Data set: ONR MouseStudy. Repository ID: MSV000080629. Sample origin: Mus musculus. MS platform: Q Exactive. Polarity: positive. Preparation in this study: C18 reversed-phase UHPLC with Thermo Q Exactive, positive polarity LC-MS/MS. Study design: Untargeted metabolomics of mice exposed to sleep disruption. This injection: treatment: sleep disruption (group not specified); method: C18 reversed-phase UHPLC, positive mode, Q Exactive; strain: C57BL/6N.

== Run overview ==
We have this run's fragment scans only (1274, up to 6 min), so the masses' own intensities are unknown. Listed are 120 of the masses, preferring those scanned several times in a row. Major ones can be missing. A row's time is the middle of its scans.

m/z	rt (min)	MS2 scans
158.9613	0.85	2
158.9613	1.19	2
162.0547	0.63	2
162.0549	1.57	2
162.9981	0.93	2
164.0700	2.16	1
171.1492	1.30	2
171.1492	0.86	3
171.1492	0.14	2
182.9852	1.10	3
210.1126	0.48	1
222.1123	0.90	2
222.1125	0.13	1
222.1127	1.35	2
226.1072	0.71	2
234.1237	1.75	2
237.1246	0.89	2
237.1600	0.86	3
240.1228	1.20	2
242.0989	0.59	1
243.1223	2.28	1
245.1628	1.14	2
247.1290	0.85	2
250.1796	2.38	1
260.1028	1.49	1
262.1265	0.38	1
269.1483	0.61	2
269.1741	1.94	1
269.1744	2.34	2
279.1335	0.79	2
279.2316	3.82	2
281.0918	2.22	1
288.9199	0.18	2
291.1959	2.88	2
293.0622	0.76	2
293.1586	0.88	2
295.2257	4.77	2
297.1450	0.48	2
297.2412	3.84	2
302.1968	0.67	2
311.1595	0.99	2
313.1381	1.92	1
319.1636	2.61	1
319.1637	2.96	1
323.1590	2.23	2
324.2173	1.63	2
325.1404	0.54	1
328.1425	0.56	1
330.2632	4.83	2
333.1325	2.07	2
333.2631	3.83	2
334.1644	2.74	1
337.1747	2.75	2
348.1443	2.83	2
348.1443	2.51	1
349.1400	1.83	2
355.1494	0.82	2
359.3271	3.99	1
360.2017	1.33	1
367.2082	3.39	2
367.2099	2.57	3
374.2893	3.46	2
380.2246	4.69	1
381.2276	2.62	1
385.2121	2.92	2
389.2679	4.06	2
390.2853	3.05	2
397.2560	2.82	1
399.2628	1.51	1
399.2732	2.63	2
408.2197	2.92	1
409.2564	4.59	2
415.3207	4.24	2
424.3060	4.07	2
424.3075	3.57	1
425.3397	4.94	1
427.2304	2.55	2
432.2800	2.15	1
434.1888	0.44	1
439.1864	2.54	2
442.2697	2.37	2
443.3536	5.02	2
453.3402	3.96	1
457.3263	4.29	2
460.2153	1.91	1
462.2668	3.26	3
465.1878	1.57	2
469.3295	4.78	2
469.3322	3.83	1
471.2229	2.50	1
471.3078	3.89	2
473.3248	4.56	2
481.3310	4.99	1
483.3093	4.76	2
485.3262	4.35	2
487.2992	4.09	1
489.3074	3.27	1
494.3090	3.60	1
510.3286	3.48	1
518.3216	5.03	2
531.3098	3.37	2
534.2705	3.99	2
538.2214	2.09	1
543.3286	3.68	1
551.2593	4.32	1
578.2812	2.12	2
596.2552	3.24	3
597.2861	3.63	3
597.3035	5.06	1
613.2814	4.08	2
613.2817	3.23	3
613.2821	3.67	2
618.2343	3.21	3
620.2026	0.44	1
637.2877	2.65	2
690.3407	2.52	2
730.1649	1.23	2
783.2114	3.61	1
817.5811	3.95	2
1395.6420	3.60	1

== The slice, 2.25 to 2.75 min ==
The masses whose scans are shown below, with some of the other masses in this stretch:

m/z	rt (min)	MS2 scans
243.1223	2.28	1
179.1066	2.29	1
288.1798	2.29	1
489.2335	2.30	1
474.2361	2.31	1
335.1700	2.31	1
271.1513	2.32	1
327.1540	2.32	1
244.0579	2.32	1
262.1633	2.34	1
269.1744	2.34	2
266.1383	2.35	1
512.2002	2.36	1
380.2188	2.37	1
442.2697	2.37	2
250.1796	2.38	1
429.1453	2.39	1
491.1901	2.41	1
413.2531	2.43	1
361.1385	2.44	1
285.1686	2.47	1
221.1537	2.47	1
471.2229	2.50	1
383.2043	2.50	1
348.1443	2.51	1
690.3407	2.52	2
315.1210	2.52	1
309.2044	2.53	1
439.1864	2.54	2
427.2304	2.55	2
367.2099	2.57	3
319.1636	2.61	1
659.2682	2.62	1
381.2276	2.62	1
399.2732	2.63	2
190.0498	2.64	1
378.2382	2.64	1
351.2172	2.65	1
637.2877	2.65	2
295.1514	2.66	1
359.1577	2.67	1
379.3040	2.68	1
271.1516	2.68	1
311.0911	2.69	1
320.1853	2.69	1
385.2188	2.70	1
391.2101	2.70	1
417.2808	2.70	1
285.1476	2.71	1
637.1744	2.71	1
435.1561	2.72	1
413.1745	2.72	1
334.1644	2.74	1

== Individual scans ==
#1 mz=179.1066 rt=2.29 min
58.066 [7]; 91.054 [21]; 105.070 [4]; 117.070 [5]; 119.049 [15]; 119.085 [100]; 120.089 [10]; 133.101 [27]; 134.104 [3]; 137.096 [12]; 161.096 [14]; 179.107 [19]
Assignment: Likely formula C11H14O2 ([M+H]+, ion C11H15O2+). Confidence 0.78.
Peak assignments:
91.054 C7H7+ (C4H8O2 lost)
105.070 C8H9+ (C3H6O2 lost)
117.070 C9H9+ (C2H6O2 lost)
119.049 C8H7O+ (C3H8O lost)
119.085 C9H11+ (C2H4O2 lost)
133.101 C10H13+ (CH2O2 lost)
137.096 C9H13O+ (C2H2O lost)
161.096 C11H13O+ (H2O lost)
179.107 C11H15O2+ precursor

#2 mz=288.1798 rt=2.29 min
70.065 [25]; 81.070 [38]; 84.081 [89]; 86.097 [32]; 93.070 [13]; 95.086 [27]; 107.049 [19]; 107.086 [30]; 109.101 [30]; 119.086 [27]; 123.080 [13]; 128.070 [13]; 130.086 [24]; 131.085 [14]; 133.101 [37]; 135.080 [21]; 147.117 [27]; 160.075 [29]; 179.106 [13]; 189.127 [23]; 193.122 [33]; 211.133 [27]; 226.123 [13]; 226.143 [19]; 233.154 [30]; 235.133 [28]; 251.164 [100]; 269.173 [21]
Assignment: Tentative composition C14H26NO5+. Confidence 0.78.
Peak assignments:
81.070 C6H9+
93.070 C7H9+ (C7H17NO5 lost)
95.086 C7H11+ (C7H15NO5 lost)
107.049 C7H7O+
107.086 C8H11+ (C6H15NO5 lost)
109.101 C8H13+ (C6H13NO5 lost)
119.086 C9H11+
123.080 C8H11O+ (C6H15NO4 lost)
131.085 C10H11+
133.101 C10H13+
135.080 C9H11O+
147.117 C11H15+
179.106 C11H15O2+
189.127 C13H17O+
193.122 C12H17O2+
211.133 C12H19O3+ (C2H7NO2 lost)
226.143 C12H20NO3+ (C2H6O2 lost)
235.133 C14H19O3+ (2 H2O + NH3 lost)

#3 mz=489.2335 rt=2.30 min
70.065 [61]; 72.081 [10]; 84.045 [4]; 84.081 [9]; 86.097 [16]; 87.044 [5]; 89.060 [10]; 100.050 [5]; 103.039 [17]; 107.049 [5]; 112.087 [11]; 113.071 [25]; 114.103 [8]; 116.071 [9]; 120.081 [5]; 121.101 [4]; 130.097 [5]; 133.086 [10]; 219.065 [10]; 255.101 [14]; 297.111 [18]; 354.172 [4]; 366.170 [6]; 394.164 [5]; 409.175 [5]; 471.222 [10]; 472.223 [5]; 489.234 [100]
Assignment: Precursor loses H2O to 471.222. By mass alone: 120.081 C8H10N+, 116.071 C5H10NO2+, 113.071 C5H9N2O+, 103.039 C4H7O3+, 89.060 C4H9O2+, 87.044 C4H7O2+, 86.097 C5H12N+, 84.081 C5H10N+, 84.045 C4H6NO+, 72.081 C4H10N+, 70.065 C4H8N+. Often a marker: 89.060 (polyethylene glycol unit), 86.097 (leucine or isoleucine immonium), 70.065 (proline immonium); isomers are possible. Formula candidates: C24H33N4O7+ 0.18.

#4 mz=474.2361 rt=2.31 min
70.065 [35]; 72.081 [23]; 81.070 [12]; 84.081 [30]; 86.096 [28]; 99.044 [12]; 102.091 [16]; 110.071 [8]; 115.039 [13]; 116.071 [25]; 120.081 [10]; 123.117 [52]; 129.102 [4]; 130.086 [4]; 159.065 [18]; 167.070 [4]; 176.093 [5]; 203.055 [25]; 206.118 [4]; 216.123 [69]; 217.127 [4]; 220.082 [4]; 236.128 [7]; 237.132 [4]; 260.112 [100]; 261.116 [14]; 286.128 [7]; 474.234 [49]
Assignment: By mass alone: 123.117 C9H15+, 120.081 C8H10N+, 116.071 C5H10NO2+, 115.039 C5H7O3+, 86.096 C5H12N+, 84.081 C5H10N+, 81.070 C6H9+, 72.081 C4H10N+, 70.065 C4H8N+. Often a marker: 86.096 (leucine or isoleucine immonium), 84.081 (lysine or pipecolate immonium), 70.065 (proline immonium); isomers are possible. Formula candidates: C22H36NO10+ 0.09.

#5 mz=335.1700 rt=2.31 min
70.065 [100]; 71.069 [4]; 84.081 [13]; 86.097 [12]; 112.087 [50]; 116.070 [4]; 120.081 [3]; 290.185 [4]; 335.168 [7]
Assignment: Tentative composition C16H23N4O4+. Confidence 0.66.
Peak assignments:
70.065 C4H8N+
84.081 C5H10N+
86.097 C5H12N+
112.087 C5H10N3+
116.070 C5H10NO2+
335.168 C16H23N4O4+ precursor

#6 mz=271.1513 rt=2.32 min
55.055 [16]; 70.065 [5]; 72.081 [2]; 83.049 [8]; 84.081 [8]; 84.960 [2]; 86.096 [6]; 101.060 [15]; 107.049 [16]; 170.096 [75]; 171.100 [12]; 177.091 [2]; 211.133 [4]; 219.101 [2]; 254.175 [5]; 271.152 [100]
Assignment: Tentative composition C17H20NO2+. What was isolated is the M+1 isotope of that ion. Confidence 0.59.

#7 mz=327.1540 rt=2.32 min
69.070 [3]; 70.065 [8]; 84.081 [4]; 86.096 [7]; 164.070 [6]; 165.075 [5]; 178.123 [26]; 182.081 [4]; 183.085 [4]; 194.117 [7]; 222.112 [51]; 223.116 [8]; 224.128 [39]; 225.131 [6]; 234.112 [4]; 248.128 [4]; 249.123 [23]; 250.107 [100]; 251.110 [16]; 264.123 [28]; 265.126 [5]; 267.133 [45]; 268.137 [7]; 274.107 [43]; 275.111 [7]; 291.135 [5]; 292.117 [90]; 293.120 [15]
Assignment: Tentative composition C15H23N2O6+. Confidence 0.52.
Peak assignments:
70.065 C4H8N+
84.081 C5H10N+
86.096 C5H12N+
164.070 C9H10NO2+ (C6H13NO4 lost)
165.075 C6H13O5+ (C9H10N2O lost)
178.123 C11H16NO+ (C4H7NO5 lost)
194.117 C11H16NO2+ (C4H7NO4 lost)
222.112 C12H16NO3+ (C3H7NO3 lost)
224.128 C12H18NO3+ (C3H5NO3 lost)
249.123 C13H17N2O3+ (C2H6O3 lost)
250.107 C13H16NO4+ (C2H7NO2 lost)
264.123 C14H18NO4+ (CH5NO2 lost)
267.133 C13H19N2O4+ (C2H4O2 lost)
274.107 C15H16NO4+ (2 H2O + NH3 lost)
291.135 C15H19N2O4+ (2 H2O lost)
292.117 C15H18NO5+ (H2O + NH3 lost)

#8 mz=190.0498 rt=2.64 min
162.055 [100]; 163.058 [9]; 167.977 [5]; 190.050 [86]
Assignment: [M+H]+ of C10H7NO3; probably Kynurenic acid, O=C(O)c1cc(=O)c2ccccc2[nH]1 or a near isomer. Confidence 0.77. Class: Quinolines and derivatives.
Chance of each structure for C10H7NO3 [M+H]+:
0.38 Kynurenic acid, O=C(O)c1cc(=O)c2ccccc2[nH]1
0.62 none of these
Peak assignments:
162.055 C9H8NO2+ (CO lost)
190.050 C10H8NO3+ precursor

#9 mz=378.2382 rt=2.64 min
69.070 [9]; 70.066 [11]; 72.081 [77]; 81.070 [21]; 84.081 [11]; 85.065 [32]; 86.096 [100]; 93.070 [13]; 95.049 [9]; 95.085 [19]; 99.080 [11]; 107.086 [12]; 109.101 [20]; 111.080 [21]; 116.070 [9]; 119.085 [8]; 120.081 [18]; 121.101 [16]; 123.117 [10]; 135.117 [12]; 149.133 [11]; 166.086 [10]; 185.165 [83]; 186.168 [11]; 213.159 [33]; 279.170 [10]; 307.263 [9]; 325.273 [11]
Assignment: Likely formula C20H31N3O4 ([M+H]+, ion C20H32N3O4+). Confidence 0.88. Class: Polypeptides. This scan alone may not settle the call.
Chance of each structure for C20H31N3O4 [M+H]+:
0.15 Val-Leu-Phe, CC(C)CC(NC(=O)C(N)C(C)C)C(=O)NC(Cc1ccccc1)C(=O)O
0.06 Val-Ile-Phe, CCC(C)C(NC(=O)C(N)C(C)C)C(=O)NC(Cc1ccccc1)C(=O)O
0.79 none of these
Peak assignments:
69.070 C5H9+
70.066 C4H8N+
72.081 C4H10N+
81.070 C6H9+
84.081 C5H10N+
85.065 C5H9O+
86.096 C5H12N+
93.070 C7H9+
95.049 C6H7O+
95.085 C7H11+
99.080 C6H11O+
107.086 C8H11+
109.101 C8H13+
111.080 C7H11O+
116.070 C5H10NO2+
119.085 C9H11+
120.081 C8H10N+
123.117 C9H15+
135.117 C10H15+
149.133 C11H17+
166.086 C9H12NO2+
185.165 C10H21N2O+ (C10H11NO3 lost)
213.159 C11H21N2O2+ (C9H11NO2 lost)
279.170 C15H23N2O3+ (C5H9NO lost)

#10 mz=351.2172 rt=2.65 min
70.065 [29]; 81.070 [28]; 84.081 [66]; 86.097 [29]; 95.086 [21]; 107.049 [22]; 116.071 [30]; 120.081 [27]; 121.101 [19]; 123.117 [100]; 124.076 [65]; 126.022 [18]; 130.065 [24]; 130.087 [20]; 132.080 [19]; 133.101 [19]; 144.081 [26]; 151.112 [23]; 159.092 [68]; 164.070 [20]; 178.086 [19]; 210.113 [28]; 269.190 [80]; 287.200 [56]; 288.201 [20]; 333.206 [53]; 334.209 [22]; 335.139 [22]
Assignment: Precursor loses H2O to 333.206, CH2O2 + H2O to 287.200. By mass alone: 144.081 C10H10N+, 133.101 C10H13+, 132.080 C9H10N+, 130.065 C9H8N+, 123.117 C9H15+, 120.081 C8H10N+, 116.071 C5H10NO2+, 95.086 C7H11+, 86.097 C5H12N+, 84.081 C5H10N+, 81.070 C6H9+, 70.065 C4H8N+. Often a marker: 130.065 (indole methylene), 120.081 (phenylalanine immonium), 86.097 (leucine or isoleucine immonium); isomers are possible. Formula candidates: C21H27N4O+ 0.42.

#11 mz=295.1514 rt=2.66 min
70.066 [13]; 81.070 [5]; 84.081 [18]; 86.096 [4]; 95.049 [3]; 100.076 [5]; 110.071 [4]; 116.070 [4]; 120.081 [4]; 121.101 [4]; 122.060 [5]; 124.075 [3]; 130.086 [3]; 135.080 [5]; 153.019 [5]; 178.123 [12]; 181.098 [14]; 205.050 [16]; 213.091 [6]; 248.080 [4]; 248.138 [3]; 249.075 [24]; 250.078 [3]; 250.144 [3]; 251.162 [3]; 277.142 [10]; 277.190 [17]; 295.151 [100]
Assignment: Precursor loses H2O to 277.142, CO2 to 251.162. By mass alone: 120.081 C8H10N+, 116.070 C5H10NO2+, 86.096 C5H12N+, 84.081 C5H10N+, 81.070 C6H9+, 70.066 C4H8N+. Often a marker: 120.081 (phenylalanine immonium), 86.096 (leucine or isoleucine immonium), 84.081 (lysine or pipecolate immonium); isomers are possible.

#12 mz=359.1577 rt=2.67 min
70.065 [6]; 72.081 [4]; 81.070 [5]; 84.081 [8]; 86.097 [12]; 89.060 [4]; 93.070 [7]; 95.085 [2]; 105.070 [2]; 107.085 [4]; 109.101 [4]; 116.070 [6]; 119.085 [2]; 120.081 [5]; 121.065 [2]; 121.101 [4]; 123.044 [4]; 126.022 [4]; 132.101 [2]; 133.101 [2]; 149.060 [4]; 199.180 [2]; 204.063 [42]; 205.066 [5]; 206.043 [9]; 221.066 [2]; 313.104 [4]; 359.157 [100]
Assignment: Likely formula C17H24N2O5 ([M+Na]+, ion C17H24N2NaO5+). This scan alone may not settle the call. Confidence 0.72.
Peak assignments:
70.065 C4H8N+
72.081 C4H10N+
81.070 C6H9+
84.081 C5H10N+
86.097 C5H12N+
93.070 C7H9+
95.085 C7H11+
105.070 C8H9+
107.085 C8H11+
109.101 C8H13+
116.070 C5H10NO2+
119.085 C9H11+
120.081 C8H10N+
121.065 C8H9O+
123.044 C7H7O2+
132.101 C6H14NO2+
133.101 C10H13+
149.060 C9H9O2+
204.063 C9H11NNaO3+ (C8H13NO2 lost)
313.104 C16H18NaO5+ (CH6N2 lost)
359.157 C17H24N2NaO5+ precursor

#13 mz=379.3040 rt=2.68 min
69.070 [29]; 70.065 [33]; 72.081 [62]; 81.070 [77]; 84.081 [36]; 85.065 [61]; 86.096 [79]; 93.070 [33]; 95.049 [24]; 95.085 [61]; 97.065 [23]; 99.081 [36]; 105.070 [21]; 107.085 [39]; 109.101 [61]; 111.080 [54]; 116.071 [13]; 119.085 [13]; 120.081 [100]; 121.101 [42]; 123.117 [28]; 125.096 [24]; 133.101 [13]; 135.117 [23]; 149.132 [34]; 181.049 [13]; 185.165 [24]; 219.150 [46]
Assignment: By mass alone: 149.132 C11H17+, 135.117 C10H15+, 133.101 C10H13+, 123.117 C9H15+, 120.081 C8H10N+, 119.085 C9H11+, 116.071 C5H10NO2+, 109.101 C8H13+, 107.085 C8H11+, 105.070 C8H9+, 95.085 C7H11+, 93.070 C7H9+, 86.096 C5H12N+, 84.081 C5H10N+, 81.070 C6H9+, 72.081 C4H10N+, 70.065 C4H8N+, 69.070 C5H9+. Often a marker: 120.081 (phenylalanine immonium), 86.096 (leucine or isoleucine immonium), 84.081 (lysine or pipecolate immonium); isomers are possible.

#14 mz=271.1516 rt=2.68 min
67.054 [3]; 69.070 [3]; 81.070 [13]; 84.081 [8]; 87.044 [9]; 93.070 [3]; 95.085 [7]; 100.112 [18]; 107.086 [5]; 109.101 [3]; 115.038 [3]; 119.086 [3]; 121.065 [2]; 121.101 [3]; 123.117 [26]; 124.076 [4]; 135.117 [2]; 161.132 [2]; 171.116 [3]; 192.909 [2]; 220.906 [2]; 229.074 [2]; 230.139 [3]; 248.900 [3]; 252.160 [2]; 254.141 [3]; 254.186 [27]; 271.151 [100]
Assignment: By mass alone: 135.117 C10H15+, 123.117 C9H15+, 119.086 C9H11+, 109.101 C8H13+, 107.086 C8H11+, 100.112 C6H14N+, 95.085 C7H11+, 93.070 C7H9+, 87.044 C4H7O2+, 84.081 C5H10N+, 81.070 C6H9+, 69.070 C5H9+, 67.054 C5H7+. Often a marker: 84.081 (lysine or pipecolate immonium); isomers are possible.

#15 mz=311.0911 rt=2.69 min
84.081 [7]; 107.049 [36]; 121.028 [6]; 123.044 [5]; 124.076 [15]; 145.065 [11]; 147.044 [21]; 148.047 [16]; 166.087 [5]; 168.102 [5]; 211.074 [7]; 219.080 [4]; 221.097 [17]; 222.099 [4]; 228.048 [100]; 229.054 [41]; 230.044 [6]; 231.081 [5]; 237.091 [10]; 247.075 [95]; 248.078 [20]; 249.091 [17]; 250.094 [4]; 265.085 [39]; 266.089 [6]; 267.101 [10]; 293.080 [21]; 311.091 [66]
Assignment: The ion is C18H15O5+. Confidence 0.99.
Peak assignments:
107.049 C7H7O+
121.028 C7H5O2+ (C11H10O3 lost)
123.044 C7H7O2+ (C11H8O3 lost)
145.065 C10H9O+ (C8H6O4 lost)
147.044 C9H7O2+ (C9H8O3 lost)
211.074 C14H11O2+ (C4H4O3 lost)
219.080 C16H11O+ (C2H4O4 lost)
221.097 C16H13O+ (C2H2O4 lost)
231.081 C17H11O+ (CH4O4 lost)
237.091 C16H13O2+ (C2H2O3 lost)
247.075 C17H11O2+ (CH2O2 + H2O lost)
249.091 C17H13O2+ (CH2O3 lost)
265.085 C17H13O3+ (CH2O2 lost)
267.101 C17H15O3+ (CO2 lost)
293.080 C18H13O4+ (H2O lost)
311.091 C18H15O5+ precursor

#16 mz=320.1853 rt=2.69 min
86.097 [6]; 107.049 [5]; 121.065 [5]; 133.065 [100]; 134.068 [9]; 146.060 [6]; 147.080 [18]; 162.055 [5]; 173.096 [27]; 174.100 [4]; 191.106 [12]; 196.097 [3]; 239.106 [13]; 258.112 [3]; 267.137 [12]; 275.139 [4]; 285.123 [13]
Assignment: Likely formula C18H22O4 ([M+NH4]+, ion C18H26NO4+). Confidence 0.99.
Peak assignments:
107.049 C7H7O+
121.065 C8H9O+ (C10H17NO3 lost)
133.065 C9H9O+ (C9H17NO3 lost)
147.080 C10H11O+ (C8H15NO3 lost)
162.055 C9H8NO2+ (C9H18O2 lost)
173.096 C12H13O+ (C6H13NO3 lost)
191.106 C12H15O2+ (C6H11NO2 lost)
239.106 C16H15O2+
267.137 C18H19O2+ (2 H2O + NH3 lost)

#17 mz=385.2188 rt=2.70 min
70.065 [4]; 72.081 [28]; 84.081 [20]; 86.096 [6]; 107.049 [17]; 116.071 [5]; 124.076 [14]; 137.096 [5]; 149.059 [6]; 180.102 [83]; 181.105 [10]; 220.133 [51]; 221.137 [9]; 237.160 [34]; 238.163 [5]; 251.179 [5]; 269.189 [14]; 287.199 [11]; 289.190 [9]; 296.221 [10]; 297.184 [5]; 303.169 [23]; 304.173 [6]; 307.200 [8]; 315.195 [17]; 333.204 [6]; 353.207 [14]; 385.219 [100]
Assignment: By mass alone: 116.071 C5H10NO2+, 86.096 C5H12N+, 84.081 C5H10N+, 72.081 C4H10N+, 70.065 C4H8N+. Often a marker: 84.081 (lysine or pipecolate immonium); isomers are possible.

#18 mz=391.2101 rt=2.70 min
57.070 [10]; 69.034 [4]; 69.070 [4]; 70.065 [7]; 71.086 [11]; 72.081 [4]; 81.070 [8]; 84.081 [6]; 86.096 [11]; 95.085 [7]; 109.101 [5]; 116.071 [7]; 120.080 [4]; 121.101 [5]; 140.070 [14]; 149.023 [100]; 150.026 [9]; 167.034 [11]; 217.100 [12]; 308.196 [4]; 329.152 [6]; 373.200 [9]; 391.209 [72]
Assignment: By mass alone: 116.071 C5H10NO2+, 109.101 C8H13+, 95.085 C7H11+, 86.096 C5H12N+, 84.081 C5H10N+, 81.070 C6H9+, 71.086 C5H11+, 70.065 C4H8N+, 57.070 C4H9+.

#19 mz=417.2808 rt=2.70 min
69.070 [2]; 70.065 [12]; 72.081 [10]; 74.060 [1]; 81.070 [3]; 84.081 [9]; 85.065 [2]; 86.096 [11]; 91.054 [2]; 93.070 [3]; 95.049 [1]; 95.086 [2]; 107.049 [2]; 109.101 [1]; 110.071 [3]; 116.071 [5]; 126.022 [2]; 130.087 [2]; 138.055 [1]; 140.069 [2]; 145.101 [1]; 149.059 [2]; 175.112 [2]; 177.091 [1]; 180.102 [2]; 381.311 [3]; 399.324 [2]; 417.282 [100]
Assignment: By mass alone: 145.101 C11H13+, 116.071 C5H10NO2+, 109.101 C8H13+, 95.086 C7H11+, 93.070 C7H9+, 91.054 C7H7+, 86.096 C5H12N+, 84.081 C5H10N+, 81.070 C6H9+, 74.060 C3H8NO+, 72.081 C4H10N+, 70.065 C4H8N+, 69.070 C5H9+. Often a marker: 86.096 (leucine or isoleucine immonium), 84.081 (lysine or pipecolate immonium), 70.065 (proline immonium); isomers are possible.

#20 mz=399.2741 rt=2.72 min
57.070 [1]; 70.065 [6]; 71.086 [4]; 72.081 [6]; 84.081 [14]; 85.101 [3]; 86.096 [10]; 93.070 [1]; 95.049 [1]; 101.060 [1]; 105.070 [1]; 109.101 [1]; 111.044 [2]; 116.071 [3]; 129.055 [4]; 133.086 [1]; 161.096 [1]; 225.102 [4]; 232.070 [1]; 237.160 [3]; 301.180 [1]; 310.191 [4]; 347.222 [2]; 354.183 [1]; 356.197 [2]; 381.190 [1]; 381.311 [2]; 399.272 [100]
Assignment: By mass alone: 116.071 C5H10NO2+, 109.101 C8H13+, 105.070 C8H9+, 93.070 C7H9+, 86.096 C5H12N+, 85.101 C6H13+, 84.081 C5H10N+, 72.081 C4H10N+, 71.086 C5H11+, 70.065 C4H8N+, 57.070 C4H9+. Often a marker: 86.096 (leucine or isoleucine immonium), 84.081 (lysine or pipecolate immonium), 70.065 (proline immonium); isomers are possible.

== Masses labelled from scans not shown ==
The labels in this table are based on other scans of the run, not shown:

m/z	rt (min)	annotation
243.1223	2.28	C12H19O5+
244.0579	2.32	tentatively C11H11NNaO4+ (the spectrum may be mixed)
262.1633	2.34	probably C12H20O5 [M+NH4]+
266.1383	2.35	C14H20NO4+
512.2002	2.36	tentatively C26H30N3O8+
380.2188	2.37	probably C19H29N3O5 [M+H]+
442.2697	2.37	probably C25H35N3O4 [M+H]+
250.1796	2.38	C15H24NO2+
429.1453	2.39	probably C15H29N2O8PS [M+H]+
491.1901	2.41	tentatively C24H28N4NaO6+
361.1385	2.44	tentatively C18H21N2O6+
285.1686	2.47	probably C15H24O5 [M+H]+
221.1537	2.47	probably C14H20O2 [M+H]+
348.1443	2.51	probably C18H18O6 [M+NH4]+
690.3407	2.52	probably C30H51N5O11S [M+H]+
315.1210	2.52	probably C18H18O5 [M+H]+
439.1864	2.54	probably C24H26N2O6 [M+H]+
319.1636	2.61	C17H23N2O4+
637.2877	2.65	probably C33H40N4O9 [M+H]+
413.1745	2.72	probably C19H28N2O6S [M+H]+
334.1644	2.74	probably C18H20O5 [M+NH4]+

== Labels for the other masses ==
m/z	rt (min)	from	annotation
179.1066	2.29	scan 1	probably C11H14O2 [M+H]+
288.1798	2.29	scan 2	tentatively C14H26NO5+
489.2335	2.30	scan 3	not assigned
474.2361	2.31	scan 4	not assigned
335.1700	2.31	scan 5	tentatively C16H23N4O4+
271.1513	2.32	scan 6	perhaps an isotope peak of C17H20NO2+
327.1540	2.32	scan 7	tentatively C15H23N2O6+
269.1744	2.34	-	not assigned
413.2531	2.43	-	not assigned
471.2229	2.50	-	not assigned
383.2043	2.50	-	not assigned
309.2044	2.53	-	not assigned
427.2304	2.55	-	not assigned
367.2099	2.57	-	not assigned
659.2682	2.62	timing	probably [M+Na]+ of the molecule that gives 637.2877 (C33H40N4O9)
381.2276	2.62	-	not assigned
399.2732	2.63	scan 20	not assigned
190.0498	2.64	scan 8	likely Kynurenic acid or an isomer, C10H7NO3 [M+H]+
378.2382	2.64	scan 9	probably C20H31N3O4 [M+H]+
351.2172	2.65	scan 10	not assigned
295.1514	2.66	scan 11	not assigned
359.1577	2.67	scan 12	probably C17H24N2O5 [M+Na]+
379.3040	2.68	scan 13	not assigned
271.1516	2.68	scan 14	not assigned
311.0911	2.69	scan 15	C18H15O5+
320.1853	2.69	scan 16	probably C18H22O4 [M+NH4]+
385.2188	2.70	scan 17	not assigned
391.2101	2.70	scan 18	not assigned
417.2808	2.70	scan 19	not assigned
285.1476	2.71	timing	probably [M+H-H2O]+ of the molecule that gives 320.1853 (C18H22O4)
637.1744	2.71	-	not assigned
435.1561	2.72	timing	probably [M+Na]+ of the molecule that gives 413.1745 (C19H28N2O6S)

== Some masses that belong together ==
- At 2.65 min, 2 masses probably come from one molecule, C33H40N4O9: 637.2877 [M+H]+ and 659.2682 [M+Na]+.
- At 2.69 min, 2 masses probably come from one molecule, C18H22O4: 320.1853 [M+NH4]+ and 285.1476 [M+H-H2O]+.
- At 2.72 min, 2 masses probably come from one molecule, C19H28N2O6S: 413.1745 [M+H]+ and 435.1561 [M+Na]+.